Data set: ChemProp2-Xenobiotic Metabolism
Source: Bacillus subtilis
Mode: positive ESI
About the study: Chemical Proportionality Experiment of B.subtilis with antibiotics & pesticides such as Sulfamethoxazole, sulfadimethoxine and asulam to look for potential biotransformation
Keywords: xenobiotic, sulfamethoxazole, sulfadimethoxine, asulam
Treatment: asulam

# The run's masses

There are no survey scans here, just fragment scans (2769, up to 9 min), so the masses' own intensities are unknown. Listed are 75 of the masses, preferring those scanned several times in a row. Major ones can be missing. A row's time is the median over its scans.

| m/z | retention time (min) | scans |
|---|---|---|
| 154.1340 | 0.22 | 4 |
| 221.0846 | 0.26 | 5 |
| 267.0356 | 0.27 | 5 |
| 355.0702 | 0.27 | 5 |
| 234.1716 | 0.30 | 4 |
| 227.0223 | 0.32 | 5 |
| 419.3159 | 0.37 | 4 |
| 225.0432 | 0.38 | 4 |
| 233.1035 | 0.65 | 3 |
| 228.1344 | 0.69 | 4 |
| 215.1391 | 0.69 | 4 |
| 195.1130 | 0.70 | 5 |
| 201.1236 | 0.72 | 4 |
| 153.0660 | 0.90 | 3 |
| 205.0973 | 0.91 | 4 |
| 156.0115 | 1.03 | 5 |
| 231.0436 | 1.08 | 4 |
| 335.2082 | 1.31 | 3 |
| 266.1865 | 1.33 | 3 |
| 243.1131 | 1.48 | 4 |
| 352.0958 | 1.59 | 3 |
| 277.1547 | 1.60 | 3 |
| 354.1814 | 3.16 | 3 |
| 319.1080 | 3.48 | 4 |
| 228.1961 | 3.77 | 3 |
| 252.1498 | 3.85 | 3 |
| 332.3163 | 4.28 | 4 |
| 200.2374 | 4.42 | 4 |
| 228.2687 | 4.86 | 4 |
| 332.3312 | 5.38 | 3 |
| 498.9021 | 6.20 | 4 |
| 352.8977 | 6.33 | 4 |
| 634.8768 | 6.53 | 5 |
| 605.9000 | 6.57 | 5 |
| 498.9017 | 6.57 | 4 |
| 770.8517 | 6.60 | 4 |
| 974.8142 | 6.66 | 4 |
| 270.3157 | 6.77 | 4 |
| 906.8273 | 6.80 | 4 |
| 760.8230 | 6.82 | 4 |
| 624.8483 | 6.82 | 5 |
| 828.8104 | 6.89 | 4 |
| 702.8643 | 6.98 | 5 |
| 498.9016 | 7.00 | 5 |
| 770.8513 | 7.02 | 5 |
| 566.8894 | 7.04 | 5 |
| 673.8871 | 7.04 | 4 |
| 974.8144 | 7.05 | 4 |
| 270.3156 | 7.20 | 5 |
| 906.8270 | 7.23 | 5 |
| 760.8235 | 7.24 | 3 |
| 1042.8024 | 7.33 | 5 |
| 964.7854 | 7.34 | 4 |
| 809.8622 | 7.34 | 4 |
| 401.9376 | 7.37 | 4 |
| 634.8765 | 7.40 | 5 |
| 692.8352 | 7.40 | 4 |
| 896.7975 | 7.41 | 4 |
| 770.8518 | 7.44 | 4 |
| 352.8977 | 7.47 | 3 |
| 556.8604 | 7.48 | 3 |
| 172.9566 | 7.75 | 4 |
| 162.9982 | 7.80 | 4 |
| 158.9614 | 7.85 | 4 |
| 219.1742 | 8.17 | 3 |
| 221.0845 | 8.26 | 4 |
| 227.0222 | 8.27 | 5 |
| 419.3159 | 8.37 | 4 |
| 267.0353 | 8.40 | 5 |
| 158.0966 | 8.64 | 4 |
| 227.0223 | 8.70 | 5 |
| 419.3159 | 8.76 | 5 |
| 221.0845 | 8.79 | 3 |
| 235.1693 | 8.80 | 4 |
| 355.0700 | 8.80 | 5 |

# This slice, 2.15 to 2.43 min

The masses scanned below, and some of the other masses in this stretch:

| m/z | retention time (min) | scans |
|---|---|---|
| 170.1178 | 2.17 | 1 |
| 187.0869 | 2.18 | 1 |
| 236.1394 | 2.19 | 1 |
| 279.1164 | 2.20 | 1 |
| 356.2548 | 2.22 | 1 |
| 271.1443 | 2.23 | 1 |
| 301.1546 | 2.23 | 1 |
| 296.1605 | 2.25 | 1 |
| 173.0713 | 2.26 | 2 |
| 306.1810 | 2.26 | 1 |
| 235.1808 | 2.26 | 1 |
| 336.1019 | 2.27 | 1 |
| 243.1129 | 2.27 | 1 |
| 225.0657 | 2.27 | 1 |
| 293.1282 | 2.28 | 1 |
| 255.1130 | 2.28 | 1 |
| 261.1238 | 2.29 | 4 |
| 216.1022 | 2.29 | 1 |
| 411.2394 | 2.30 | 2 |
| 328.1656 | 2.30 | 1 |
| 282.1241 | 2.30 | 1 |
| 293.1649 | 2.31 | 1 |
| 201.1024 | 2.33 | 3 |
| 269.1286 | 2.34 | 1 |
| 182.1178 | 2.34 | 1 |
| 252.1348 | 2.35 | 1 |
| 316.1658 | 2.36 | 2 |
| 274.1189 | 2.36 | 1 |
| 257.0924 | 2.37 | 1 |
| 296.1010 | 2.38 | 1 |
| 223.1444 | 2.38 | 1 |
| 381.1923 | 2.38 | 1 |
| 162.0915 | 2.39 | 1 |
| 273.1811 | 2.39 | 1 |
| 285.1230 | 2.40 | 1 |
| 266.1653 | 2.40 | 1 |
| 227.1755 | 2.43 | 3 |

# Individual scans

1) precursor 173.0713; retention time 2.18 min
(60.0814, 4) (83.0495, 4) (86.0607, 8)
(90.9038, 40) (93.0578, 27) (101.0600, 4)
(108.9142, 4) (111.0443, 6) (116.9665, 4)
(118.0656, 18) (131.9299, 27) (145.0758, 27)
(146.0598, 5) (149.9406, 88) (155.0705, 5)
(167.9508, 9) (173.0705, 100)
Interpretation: Tentative composition C10H9N2O+. This spectrum alone may not be enough to confirm it.

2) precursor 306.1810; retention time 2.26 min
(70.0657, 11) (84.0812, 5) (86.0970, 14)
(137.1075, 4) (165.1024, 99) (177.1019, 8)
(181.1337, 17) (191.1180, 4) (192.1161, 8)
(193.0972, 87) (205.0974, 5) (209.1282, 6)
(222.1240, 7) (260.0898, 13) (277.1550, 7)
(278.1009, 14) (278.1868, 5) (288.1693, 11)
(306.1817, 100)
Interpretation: Tentative composition C16H24N3O3+. Confidence 0.77.
Assigned peaks: 70.0657 C4H8N+; 84.0812 C5H10N+; 86.0970 C5H12N+; 137.1075 C8H13N2+ (C8H11NO3 lost); 165.1024 C9H13N2O+ (C7H11NO2 lost); 177.1019 C10H13N2O+ (C6H11NO2 lost); 181.1337 C10H17N2O+ (C6H7NO2 lost); 191.1180 C11H15N2O+ (C5H9NO2 lost); 193.0972 C10H13N2O2+ (C6H11NO lost); 205.0974 C11H13N2O2+ (C5H11NO lost); 209.1282 C11H17N2O2+ (C5H7NO lost); 222.1240 C11H16N3O2+ (C5H8O lost); 277.1550 C15H21N2O3+ (CH3N lost); 278.1868 C15H24N3O2+ (CO lost); 306.1817 C16H24N3O3+ precursor

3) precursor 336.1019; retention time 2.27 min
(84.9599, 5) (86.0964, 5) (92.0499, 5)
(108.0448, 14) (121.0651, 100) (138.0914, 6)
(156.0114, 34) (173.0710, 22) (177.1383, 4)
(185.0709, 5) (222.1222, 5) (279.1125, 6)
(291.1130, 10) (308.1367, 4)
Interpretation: Ion C15H18N3O4S+, likely [M+H]+ of C15H17N3O4S; structure open. Confidence 0.95. Likely class: Benzene and substituted derivatives.
Assigned peaks: 86.0964 C5H12N+; 92.0499 C6H6N+; 108.0448 C6H6NO+; 121.0651 C8H9O+; 138.0914 C8H12NO+ (C7H6N2O3S lost); 156.0114 C6H6NO2S+ (C9H12N2O2 lost); 173.0710 C10H9N2O+ (C5H9NO3S lost); 185.0709 C11H9N2O+ (C4H9NO3S lost)

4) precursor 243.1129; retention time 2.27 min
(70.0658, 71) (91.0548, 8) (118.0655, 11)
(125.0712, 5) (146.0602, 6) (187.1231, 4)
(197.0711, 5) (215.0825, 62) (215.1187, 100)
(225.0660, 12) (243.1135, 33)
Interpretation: Ion C14H15N2O2+, likely [M+H]+ of C14H14N2O2; structure open. Confidence 0.85.
Assigned peaks: 70.0658 C4H8N+ (C10H7NO2 lost); 91.0548 C7H7+ (C7H8N2O2 lost); 118.0655 C8H8N+ (C6H7NO2 lost); 125.0712 C6H9N2O+ (C8H6O lost); 146.0602 C9H8NO+ (C5H7NO lost); 187.1231 C12H15N2+ (C2O2 lost); 197.0711 C12H9N2O+ (C2H6O lost); 215.0825 C12H11N2O2+ (C2H4 lost); 215.1187 C13H15N2O+ (CO lost); 243.1135 C14H15N2O2+ precursor
Ranked candidates: O=C1NC(=Cc2ccccc2)C(=O)N2CCCC12 as [M+H]+ 0.47; O=C1NC(C(O)c2ccccc2)C(=O)N2CCCC12 as [M+H-H2O]+ 0.04; something else 0.49

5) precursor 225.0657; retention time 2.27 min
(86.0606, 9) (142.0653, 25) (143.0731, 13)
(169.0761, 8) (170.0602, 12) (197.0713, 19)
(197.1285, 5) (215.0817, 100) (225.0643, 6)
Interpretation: Precursor loses CO to 197.0713. By mass alone: 142.0653 C10H8N+, 86.0606 C4H8NO+.

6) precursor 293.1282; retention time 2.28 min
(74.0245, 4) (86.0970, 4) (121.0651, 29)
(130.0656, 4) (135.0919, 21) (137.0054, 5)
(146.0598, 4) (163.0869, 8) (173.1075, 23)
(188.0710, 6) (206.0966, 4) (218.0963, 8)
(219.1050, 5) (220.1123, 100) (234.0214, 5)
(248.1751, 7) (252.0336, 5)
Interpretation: [M+H]+ of C18H16N2O2, probably O=C(O)C1Cc2c([nH]c3ccccc23)C(c2ccccc2)N1. Confidence 0.75.
Assigned peaks: 74.0245 C2H4NO2+; 121.0651 C8H9O+ (C10H8N2O lost); 130.0656 C9H8N+ indolylmethyl (quinolinium); 135.0919 C8H11N2+ (C10H6O2 lost); 146.0598 C9H8NO+ (C9H9NO lost); 163.0869 C9H11N2O+ (C9H6O lost); 173.1075 C11H13N2+ (C7H4O2 lost); 188.0710 C11H10NO2+ (C7H7N lost); 206.0966 C15H12N+ (C3H5NO2 lost); 218.0963 C16H12N+ (C2H5NO2 lost); 220.1123 C16H14N+ (C2H3NO2 lost)
Ranked candidates for C18H16N2O2 [M+H]+: O=C(O)C1Cc2c([nH]c3ccccc23)C(c2ccccc2)N1 0.75; something else 0.25

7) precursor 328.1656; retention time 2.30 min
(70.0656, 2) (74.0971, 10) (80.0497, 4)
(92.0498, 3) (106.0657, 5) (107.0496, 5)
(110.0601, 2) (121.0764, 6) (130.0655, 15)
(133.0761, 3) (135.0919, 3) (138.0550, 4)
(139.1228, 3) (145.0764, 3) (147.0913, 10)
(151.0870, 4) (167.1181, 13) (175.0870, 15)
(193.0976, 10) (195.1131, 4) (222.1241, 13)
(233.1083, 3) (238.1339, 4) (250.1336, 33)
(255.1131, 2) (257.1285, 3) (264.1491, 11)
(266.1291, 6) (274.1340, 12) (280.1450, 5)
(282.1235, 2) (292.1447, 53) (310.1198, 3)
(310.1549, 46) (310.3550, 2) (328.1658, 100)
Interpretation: Ion C18H22N3O3+, likely [M+H]+ of C18H21N3O3; structure open. Confidence 0.80.
Assigned peaks: 70.0656 C4H8N+; 74.0971 C4H12N+; 80.0497 C5H6N+; 92.0498 C6H6N+; 106.0657 C7H8N+; 107.0496 C7H7O+; 110.0601 C6H8NO+; 121.0764 C7H9N2+; 130.0655 C9H8N+ (C9H14N2O3 lost); 133.0761 C8H9N2+ (C10H13NO3 lost); 135.0919 C8H11N2+ (C10H11NO3 lost); 138.0550 C7H8NO2+ (C11H14N2O lost); 139.1228 C8H15N2+ (C10H7NO3 lost); 145.0764 C9H9N2+ (C9H13NO3 lost); 147.0913 C9H11N2+ (C9H11NO3 lost); 151.0870 C8H11N2O+ (C10H11NO2 lost); 167.1181 C9H15N2O+ (C9H7NO2 lost); 175.0870 C10H11N2O+ (C8H11NO2 lost); 193.0976 C10H13N2O2+ (C8H9NO lost); 195.1131 C10H15N2O2+ (C8H7NO lost); 222.1241 C11H16N3O2+ (C7H6O lost); 233.1083 C16H13N2+; 238.1339 C15H16N3+ (C3H6O3 lost); 250.1336 C16H16N3+ (C2H6O3 lost); 255.1131 C15H15N2O2+ (C3H7NO lost); 257.1285 C15H17N2O2+ (C3H5NO lost); 264.1491 C17H18N3+ (CH2O2 + H2O lost); 266.1291 C16H16N3O+ (C2H6O2 lost); 274.1340 C18H16N3+ (3 H2O lost); 280.1450 C17H18N3O+ (CH4O2 lost); 282.1235 C16H16N3O2+ (C2H6O lost); 292.1447 C18H18N3O+ (2 H2O lost); 310.1549 C18H20N3O2+ (H2O lost); 328.1658 C18H22N3O3+ precursor

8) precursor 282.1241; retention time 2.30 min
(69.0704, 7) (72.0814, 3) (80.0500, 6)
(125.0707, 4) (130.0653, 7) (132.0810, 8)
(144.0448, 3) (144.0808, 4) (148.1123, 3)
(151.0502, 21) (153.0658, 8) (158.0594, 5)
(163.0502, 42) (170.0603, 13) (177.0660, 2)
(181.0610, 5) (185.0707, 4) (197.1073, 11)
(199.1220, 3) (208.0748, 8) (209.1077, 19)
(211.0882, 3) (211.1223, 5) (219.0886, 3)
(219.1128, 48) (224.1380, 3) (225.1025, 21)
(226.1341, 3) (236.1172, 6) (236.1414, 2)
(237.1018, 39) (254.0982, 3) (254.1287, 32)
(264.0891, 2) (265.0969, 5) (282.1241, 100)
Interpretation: Composition C16H16N3O2+; not identified further. Confidence 0.99.
Assigned peaks: 69.0704 C5H9+; 72.0814 C4H10N+; 80.0500 C5H6N+; 125.0707 C6H9N2O+ (C10H7NO lost); 130.0653 C9H8N+ (C7H8N2O2 lost); 132.0810 C9H10N+ (C7H6N2O2 lost); 144.0448 C9H6NO+ (C7H10N2O lost); 144.0808 C10H10N+ (C6H6N2O2 lost); 151.0502 C7H7N2O2+ (C9H9N lost); 153.0658 C7H9N2O2+ (C9H7N lost); 163.0502 C8H7N2O2+ (C8H9N lost); 170.0603 C11H8NO+ (C5H8N2O lost); 177.0660 C9H9N2O2+ (C7H7N lost); 185.0707 C11H9N2O+ (C5H7NO lost); 197.1073 C13H13N2+ (C3H3NO2 lost); 209.1077 C14H13N2+ (C2H3NO2 lost); 225.1025 C14H13N2O+ (C2H3NO lost); 226.1341 C14H16N3+ (C2O2 lost); 254.1287 C15H16N3O+ (CO lost); 265.0969 C16H13N2O2+ (NH3 lost); 282.1241 C16H16N3O2+ precursor

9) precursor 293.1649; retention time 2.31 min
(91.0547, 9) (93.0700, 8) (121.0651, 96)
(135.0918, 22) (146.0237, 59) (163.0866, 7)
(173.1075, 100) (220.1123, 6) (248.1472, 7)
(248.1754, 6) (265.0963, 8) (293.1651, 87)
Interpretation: Tentative composition C19H21N2O+. Confidence 0.51.
Assigned peaks: 91.0547 C7H7+; 93.0700 C7H9+; 121.0651 C8H9O+ (C11H12N2 lost); 135.0918 C8H11N2+ (C11H10O lost); 163.0866 C9H11N2O+ (C10H10 lost); 173.1075 C11H13N2+ (C8H8O lost); 220.1123 C16H14N+ (C3H7NO lost); 293.1651 C19H21N2O+ precursor

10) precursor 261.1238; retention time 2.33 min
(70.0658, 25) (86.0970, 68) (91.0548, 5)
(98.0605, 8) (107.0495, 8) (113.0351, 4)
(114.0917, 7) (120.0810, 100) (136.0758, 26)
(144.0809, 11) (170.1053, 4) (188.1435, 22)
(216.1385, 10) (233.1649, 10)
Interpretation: [M+H]+ of C14H16N2O3; probably cyclo(tyrosyl-prolyl), O=C1NC(Cc2ccc(O)cc2)C(=O)N2CCCC12 or a near isomer. Confidence 0.88. Likely class: Carboxylic acids and derivatives.
Assigned peaks: 70.0658 C4H8N+ (C10H9NO3 lost); 86.0970 C5H12N+ (C9H5NO3 lost); 91.0548 C7H7+ (C7H10N2O3 lost); 98.0605 C5H8NO+ (C9H9NO2 lost); 107.0495 C7H7O+ (C7H10N2O2 lost); 113.0351 C4H5N2O2+ (C10H12O lost); 114.0917 C6H12NO+ (C8H5NO2 lost); 120.0810 C8H10N+ (C6H7NO3 lost); 136.0758 C8H10NO+ (C6H7NO2 lost); 144.0809 C10H10N+ (C4H7NO3 lost)

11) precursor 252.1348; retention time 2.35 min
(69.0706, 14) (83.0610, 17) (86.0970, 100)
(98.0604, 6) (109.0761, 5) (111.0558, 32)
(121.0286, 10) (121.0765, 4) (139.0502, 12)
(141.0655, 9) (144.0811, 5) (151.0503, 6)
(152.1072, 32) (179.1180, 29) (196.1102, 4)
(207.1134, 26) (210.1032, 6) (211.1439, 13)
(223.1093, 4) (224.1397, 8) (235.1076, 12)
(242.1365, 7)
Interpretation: Ion C12H18N3O3+, likely [M+H]+ of C12H17N3O3; structure open. Confidence 0.79.
Assigned peaks: 69.0706 C5H9+ (C7H9N3O3 lost); 83.0610 C4H7N2+ (C8H11NO3 lost); 86.0970 C5H12N+ (C7H6N2O3 lost); 98.0604 C5H8NO+ (C7H10N2O2 lost); 109.0761 C6H9N2+ (C6H9NO3 lost); 111.0558 C5H7N2O+ (C7H11NO2 lost); 121.0286 C7H5O2+ (C5H13N3O lost); 121.0765 C7H9N2+ (C5H9NO3 lost); 139.0502 C6H7N2O2+ (C6H11NO lost); 141.0655 C6H9N2O2+ (C6H9NO lost); 144.0811 C10H10N+ (C2H8N2O3 lost); 151.0503 C7H7N2O2+ (C5H11NO lost); 152.1072 C9H14NO+ (C3H4N2O2 lost); 179.1180 C10H15N2O+ (C2H3NO2 lost); 207.1134 C11H15N2O2+ (CH3NO lost); 224.1397 C11H18N3O2+ (CO lost); 235.1076 C12H15N2O3+ (NH3 lost)

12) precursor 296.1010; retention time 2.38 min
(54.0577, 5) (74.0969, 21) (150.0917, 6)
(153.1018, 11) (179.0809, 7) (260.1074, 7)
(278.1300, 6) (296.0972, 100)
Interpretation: By mass alone: 150.0917 C9H12NO+, 74.0969 C4H12N+.

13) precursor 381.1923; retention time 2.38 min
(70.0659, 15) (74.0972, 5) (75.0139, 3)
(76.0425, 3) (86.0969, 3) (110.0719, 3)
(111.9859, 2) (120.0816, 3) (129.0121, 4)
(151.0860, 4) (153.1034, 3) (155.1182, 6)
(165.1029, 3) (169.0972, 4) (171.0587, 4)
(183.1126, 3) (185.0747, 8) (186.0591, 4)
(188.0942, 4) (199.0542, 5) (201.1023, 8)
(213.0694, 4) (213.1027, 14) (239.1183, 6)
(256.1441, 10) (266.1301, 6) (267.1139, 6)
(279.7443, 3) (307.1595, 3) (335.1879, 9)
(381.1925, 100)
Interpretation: Ion C21H25N4O3+, likely [M+H]+ of C21H24N4O3; structure open. Confidence 0.82.
Assigned peaks: 70.0659 C4H8N+; 74.0972 C4H12N+; 86.0969 C5H12N+; 110.0719 C5H8N3+; 120.0816 C8H10N+; 151.0860 C8H11N2O+; 153.1034 C8H13N2O+; 155.1182 C8H15N2O+; 165.1029 C9H13N2O+; 169.0972 C8H13N2O2+; 183.1126 C9H15N2O2+ (C12H10N2O lost); 188.0942 C11H12N2O+•; 201.1023 C12H13N2O+ (C9H12N2O2 lost); 213.1027 C13H13N2O+ (C8H12N2O2 lost); 239.1183 C15H15N2O+ (C6H10N2O2 lost); 256.1441 C15H18N3O+ (C6H7NO2 lost); 266.1301 C16H16N3O+ (C5H9NO2 lost); 267.1139 C16H15N2O2+ (C5H10N2O lost); 335.1879 C20H23N4O+ (CH2O2 lost); 381.1925 C21H25N4O3+ precursor

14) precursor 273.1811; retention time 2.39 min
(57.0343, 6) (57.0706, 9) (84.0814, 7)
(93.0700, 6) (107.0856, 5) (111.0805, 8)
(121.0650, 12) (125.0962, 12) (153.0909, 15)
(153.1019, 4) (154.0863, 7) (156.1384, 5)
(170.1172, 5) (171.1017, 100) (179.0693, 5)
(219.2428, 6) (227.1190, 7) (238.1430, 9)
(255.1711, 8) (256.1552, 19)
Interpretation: Tentative composition C13H25N2O4+. Confidence 0.77.
Assigned peaks: 57.0343 C3H5O+; 57.0706 C4H9+; 84.0814 C5H10N+ (C8H15NO4 lost); 93.0700 C7H9+ (C6H16N2O4 lost); 107.0856 C8H11+ (C5H14N2O4 lost); 111.0805 C7H11O+ (C6H14N2O3 lost); 121.0650 C8H9O+; 125.0962 C8H13O+ (C5H12N2O3 lost); 153.0909 C9H13O2+ (C4H12N2O2 lost); 153.1019 C8H13N2O+ (C5H12O3 lost); 154.0863 C8H12NO2+ (C5H13NO2 lost); 156.1384 C9H18NO+ (C4H7NO3 lost); 170.1172 C9H16NO2+ (C4H9NO2 lost); 171.1017 C9H15O3+ (C4H10N2O lost); 255.1711 C13H23N2O3+ (H2O lost); 256.1552 C13H22NO4+ (NH3 lost)

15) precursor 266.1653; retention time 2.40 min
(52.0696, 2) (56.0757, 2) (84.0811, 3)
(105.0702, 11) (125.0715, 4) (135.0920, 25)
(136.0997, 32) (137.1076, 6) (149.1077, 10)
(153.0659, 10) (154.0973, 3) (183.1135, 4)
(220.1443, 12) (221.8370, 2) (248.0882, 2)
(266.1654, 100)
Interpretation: Composition C17H20N3+; not identified further. Confidence 0.97.
Assigned peaks: 84.0811 C5H10N+ (C12H10N2 lost); 105.0702 C8H9+ (C9H11N3 lost); 135.0920 C8H11N2+ (C9H9N lost); 136.0997 C8H12N2+•; 137.1076 C8H13N2+ (C9H7N lost); 149.1077 C9H13N2+ (C8H7N lost); 266.1654 C17H20N3+ precursor

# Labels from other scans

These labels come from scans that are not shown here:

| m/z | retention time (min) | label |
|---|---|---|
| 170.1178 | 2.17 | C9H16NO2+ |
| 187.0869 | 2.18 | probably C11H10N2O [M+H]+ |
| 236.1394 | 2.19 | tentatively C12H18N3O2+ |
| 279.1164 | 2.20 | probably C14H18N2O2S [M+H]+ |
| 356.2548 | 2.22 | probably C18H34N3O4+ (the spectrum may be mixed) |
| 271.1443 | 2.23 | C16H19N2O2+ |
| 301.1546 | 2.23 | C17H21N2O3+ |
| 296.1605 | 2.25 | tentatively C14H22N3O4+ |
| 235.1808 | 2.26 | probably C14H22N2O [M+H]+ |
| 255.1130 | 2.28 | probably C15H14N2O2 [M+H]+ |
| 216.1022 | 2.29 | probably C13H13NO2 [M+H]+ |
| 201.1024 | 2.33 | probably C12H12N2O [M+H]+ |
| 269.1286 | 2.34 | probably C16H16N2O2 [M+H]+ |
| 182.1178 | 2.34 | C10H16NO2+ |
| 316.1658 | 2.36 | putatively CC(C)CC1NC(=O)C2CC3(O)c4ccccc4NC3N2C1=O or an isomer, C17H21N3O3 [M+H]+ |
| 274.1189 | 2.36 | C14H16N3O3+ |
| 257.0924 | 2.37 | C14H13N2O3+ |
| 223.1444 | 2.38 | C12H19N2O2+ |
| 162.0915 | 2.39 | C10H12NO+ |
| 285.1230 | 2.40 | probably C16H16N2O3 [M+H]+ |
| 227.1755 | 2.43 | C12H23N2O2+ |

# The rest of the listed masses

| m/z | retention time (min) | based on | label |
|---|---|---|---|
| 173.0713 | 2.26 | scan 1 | tentatively C10H9N2O+ |
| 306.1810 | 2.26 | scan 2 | tentatively C16H24N3O3+ |
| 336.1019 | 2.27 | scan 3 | probably C15H17N3O4S [M+H]+ |
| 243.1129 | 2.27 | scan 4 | probably C14H14N2O2 [M+H]+ |
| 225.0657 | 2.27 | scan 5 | unknown |
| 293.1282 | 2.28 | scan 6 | likely O=C(O)C1Cc2c([nH]c3ccccc23)C(c2ccccc2)N1, C18H16N2O2 [M+H]+ |
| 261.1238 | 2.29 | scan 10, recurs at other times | likely cyclo(tyrosyl-prolyl) or an isomer, C14H16N2O3 [M+H]+ (perhaps background, or a peak's tail) |
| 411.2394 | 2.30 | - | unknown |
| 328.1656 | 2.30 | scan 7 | probably C18H21N3O3 [M+H]+ |
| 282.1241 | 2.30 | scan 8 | C16H16N3O2+ |
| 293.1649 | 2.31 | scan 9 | tentatively C19H21N2O+ |
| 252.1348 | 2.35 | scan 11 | probably C12H17N3O3 [M+H]+ |
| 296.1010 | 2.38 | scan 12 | unknown |
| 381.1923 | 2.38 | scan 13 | probably C21H24N4O3 [M+H]+ |
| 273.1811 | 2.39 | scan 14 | tentatively C13H25N2O4+ |
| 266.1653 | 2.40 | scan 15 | C17H20N3+ |